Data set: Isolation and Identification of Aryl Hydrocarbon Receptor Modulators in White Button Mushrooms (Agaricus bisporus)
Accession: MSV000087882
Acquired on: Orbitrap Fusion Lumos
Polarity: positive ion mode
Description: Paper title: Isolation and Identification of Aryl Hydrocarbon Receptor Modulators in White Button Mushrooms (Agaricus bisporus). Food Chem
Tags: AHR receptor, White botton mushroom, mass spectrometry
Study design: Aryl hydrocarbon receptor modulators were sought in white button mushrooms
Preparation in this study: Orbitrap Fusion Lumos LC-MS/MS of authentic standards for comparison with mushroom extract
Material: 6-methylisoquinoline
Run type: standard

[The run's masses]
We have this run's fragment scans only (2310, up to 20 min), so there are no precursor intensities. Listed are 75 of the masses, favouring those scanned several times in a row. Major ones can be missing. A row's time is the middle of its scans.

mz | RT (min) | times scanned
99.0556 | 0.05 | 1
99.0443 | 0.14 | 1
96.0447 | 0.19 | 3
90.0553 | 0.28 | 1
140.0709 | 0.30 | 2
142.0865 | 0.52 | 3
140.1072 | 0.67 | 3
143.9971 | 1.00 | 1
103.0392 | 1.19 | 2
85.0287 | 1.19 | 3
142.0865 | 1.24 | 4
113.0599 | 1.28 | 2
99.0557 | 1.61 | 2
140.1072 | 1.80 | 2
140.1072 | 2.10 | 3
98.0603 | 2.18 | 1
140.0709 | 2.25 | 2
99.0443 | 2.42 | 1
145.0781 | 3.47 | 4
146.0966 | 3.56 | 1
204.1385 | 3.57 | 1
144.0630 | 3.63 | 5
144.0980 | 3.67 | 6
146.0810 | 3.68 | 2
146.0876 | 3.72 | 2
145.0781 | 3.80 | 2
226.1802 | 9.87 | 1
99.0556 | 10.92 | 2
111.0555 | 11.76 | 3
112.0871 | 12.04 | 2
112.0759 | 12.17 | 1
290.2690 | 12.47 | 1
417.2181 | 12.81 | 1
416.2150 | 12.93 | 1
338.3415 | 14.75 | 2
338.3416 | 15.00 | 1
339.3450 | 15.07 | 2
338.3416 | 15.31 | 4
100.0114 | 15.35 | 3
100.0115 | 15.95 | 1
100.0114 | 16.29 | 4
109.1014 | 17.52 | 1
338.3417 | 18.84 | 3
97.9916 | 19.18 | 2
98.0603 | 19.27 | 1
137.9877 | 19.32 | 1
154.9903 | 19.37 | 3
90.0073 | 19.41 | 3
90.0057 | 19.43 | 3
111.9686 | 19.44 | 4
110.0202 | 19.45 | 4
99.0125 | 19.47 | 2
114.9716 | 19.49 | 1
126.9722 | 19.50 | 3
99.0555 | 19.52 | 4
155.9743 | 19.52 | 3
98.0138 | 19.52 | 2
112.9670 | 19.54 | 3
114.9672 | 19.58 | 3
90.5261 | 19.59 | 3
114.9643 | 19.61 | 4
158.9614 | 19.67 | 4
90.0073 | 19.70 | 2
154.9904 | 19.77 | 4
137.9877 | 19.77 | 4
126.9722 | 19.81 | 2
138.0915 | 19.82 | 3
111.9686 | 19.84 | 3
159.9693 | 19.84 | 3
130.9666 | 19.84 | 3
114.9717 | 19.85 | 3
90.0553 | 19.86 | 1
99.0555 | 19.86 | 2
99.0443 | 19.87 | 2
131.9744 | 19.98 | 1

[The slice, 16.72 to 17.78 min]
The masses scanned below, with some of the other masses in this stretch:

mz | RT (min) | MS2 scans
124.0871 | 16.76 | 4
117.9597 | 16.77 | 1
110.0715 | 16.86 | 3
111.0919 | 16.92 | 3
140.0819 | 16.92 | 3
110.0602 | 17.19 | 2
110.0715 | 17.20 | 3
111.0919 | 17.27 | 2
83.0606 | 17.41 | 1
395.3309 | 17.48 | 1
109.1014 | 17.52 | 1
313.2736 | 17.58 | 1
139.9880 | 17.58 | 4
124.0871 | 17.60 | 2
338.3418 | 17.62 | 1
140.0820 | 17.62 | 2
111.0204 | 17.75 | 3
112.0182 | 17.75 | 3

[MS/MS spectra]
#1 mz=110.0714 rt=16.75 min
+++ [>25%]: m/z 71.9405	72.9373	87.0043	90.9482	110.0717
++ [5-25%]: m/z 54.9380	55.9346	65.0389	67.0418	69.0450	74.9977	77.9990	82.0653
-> Tentative composition C5H8N3+. Possibly formed in the source. Some main peaks are unassigned, so the spectrum may be mixed.

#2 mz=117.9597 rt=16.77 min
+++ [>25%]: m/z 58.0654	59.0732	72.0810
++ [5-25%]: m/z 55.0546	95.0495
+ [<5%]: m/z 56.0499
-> No annotation.

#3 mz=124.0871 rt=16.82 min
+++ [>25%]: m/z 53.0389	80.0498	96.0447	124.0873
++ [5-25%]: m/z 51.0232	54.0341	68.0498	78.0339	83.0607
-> C6H10N3+; most likely C6H9N3 as [M+H]+. No structure assigned.
Peak formulas, by exact mass:
  124.0873: precursor
  83.0607: C4H7N2+ (loss of C2H3N)
  80.0498: C5H6N+ (loss of CH4N2)
  78.0339: C5H4N+ (loss of CH6N2)
  68.0498: C4H6N+ (loss of C2H4N2)
  54.0341: C3H4N+ (loss of C3H6N2)
  53.0389: C4H5+ (loss of C2H5N3)
  51.0232: C4H3+ (loss of C2H7N3)
Chance of each structure for C6H9N3 [M+H]+:
  benzene-1,3,5-triamine, Nc1cc(N)cc(N)c1 0.12
  2,5-dimethylpyrimidin-4-amine, Cc1ncc(C)c(N)n1 0.05
  2-amino-4,6-dimethylpyrimidine, Cc1cc(C)nc(N)n1 0.04
  something else 0.79

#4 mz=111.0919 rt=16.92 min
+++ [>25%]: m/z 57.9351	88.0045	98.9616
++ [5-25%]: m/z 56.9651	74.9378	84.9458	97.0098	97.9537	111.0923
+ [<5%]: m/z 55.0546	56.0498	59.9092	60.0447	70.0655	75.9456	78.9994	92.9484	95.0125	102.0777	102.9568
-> Tentative composition C6H11N2+. This scan alone may not settle the call. Some main peaks are unassigned, so the spectrum may be mixed.

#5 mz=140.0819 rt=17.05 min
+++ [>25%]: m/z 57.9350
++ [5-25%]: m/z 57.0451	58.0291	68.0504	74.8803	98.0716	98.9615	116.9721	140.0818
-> C6H10N3O+; most likely C6H9N3O as [M+H]+. No structure assigned. Some main peaks are unassigned, so the spectrum may be mixed.

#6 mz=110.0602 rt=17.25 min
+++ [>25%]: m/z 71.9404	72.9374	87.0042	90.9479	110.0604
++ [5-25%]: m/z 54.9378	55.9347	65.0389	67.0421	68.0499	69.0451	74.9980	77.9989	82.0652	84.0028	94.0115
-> Tentative composition C6H8NO+. Some main peaks are unassigned, so the spectrum may be mixed.

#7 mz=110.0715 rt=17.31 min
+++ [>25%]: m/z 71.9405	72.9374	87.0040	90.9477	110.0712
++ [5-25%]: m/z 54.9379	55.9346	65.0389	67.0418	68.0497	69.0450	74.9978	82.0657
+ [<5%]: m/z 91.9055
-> The ion is C5H8N3+. Possibly formed in the source. Some main peaks are unassigned, so the spectrum may be mixed.

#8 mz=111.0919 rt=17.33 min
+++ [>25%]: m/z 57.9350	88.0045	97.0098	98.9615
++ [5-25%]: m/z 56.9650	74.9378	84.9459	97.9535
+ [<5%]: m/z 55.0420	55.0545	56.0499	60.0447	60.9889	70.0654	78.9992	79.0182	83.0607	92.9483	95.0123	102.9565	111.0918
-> Tentative composition C6H11N2+. This ion alone may not settle the call. Some main peaks are unassigned, so the spectrum may be mixed.

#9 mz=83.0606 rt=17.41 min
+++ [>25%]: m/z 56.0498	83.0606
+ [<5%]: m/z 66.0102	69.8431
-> The ion is C4H7N2+. Possibly formed in the source.
Peak formulas, by exact mass:
  83.0606: precursor
  56.0498: C3H6N+ (loss of HCN)

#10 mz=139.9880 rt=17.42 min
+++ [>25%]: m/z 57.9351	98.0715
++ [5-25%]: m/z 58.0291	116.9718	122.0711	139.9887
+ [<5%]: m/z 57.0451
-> Reads as inorganic or metal-containing ion.

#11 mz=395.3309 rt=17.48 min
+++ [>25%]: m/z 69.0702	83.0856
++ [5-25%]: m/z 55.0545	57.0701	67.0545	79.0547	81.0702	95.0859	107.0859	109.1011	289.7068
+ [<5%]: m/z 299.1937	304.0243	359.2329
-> C28H43O+; most likely C28H42O as [M+H]+. No structure assigned. Class: Steroids and steroid derivatives.
Peak formulas, by exact mass:
  109.1011: C8H13+
  107.0859: C8H11+
  95.0859: C7H11+
  83.0856: C6H11+
  81.0702: C6H9+
  79.0547: C6H7+
  69.0702: C5H9+
  67.0545: C5H7+
  57.0701: C4H9+
  55.0545: C4H7+
Chance of each structure:
  CC(C)C(C)C=CC(C)C1CC=C2C3=C(CCC21C)C1(C)CCC(O)CC1=CC3 as [M+H]+ 0.33
  Cerevisterol, CC(C)C(C)C=CC(C)C1CCC2C3=CC(O)C4(O)CC(O)CCC4(C)C3CCC21C as [M+H-2H2O]+ 0.14
  something else 0.53

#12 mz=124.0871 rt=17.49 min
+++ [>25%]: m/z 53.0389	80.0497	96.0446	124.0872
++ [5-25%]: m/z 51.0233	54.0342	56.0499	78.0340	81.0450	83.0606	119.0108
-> C6H10N3+; most likely C6H9N3 as [M+H]+. No structure assigned.
Peak formulas, by exact mass:
  124.0872: precursor
  83.0606: C4H7N2+ (loss of C2H3N)
  81.0450: C4H5N2+ (loss of C2H5N)
  80.0497: C5H6N+ (loss of CH4N2)
  78.0340: C5H4N+ (loss of CH6N2)
  56.0499: C3H6N+ (loss of C3H4N2)
  54.0342: C3H4N+ (loss of C3H6N2)
  53.0389: C4H5+ (loss of C2H5N3)
  51.0233: C4H3+ (loss of C2H7N3)
Chance of each structure for C6H9N3 [M+H]+:
  benzene-1,3,5-triamine, Nc1cc(N)cc(N)c1 0.12
  2,5-dimethylpyrimidin-4-amine, Cc1ncc(C)c(N)n1 0.05
  2-amino-4,6-dimethylpyrimidine, Cc1cc(C)nc(N)n1 0.04
  something else 0.79

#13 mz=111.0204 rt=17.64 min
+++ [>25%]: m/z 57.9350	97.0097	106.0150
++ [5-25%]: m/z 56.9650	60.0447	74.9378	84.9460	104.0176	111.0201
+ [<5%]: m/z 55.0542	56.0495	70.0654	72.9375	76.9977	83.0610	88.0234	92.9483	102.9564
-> Reads as inorganic or metal-containing ion. This scan alone may not settle the call.

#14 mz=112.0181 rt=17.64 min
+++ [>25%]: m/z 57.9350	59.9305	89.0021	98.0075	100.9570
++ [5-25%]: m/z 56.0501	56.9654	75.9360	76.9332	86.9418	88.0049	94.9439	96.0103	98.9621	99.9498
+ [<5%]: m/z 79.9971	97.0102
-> Reads as inorganic or metal-containing ion.

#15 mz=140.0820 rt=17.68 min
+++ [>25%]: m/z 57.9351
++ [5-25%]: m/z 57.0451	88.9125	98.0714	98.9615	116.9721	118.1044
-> C6H10N3O+; most likely C6H9N3O as [M+H]+. No structure assigned. Some main peaks are unassigned, so the spectrum may be mixed.

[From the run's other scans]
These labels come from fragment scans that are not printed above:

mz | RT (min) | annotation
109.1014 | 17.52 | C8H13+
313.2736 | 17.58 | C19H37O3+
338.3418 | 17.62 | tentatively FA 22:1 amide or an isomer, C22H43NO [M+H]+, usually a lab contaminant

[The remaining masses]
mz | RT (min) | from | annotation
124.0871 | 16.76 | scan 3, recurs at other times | probably C6H9N3 [M+H]+ (perhaps background, or a peak's tail)
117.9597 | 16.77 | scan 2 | unlabelled
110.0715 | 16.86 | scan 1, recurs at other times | tentatively C5H8N3+ (the spectrum may be mixed) (perhaps background, or a peak's tail)
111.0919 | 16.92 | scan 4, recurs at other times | tentatively C6H11N2+ (the spectrum may be mixed) (perhaps background, or a peak's tail)
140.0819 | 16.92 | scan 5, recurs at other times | probably C6H9N3O [M+H]+ (the spectrum may be mixed) (perhaps background, or a peak's tail)
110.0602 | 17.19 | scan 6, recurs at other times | tentatively C6H8NO+ (the spectrum may be mixed) (perhaps background, or a peak's tail)
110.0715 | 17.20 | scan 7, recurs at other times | probably C5H8N3+ (the spectrum may be mixed) (perhaps background, or a peak's tail)
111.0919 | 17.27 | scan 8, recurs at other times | tentatively C6H11N2+ (the spectrum may be mixed) (perhaps background, or a peak's tail)
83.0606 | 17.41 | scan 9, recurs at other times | probably C4H7N2+ (perhaps background, or a peak's tail)
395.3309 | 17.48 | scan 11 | probably C28H42O [M+H]+
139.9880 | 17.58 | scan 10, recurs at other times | probably an inorganic or metal-containing ion (perhaps background, or a peak's tail)
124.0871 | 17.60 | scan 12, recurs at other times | probably C6H9N3 [M+H]+ (perhaps background, or a peak's tail)
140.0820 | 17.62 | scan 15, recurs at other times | probably C6H9N3O [M+H]+ (the spectrum may be mixed) (perhaps background, or a peak's tail)
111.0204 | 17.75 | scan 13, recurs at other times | probably an inorganic or metal-containing ion (perhaps background, or a peak's tail)
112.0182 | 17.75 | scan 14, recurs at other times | probably an inorganic or metal-containing ion (perhaps background, or a peak's tail)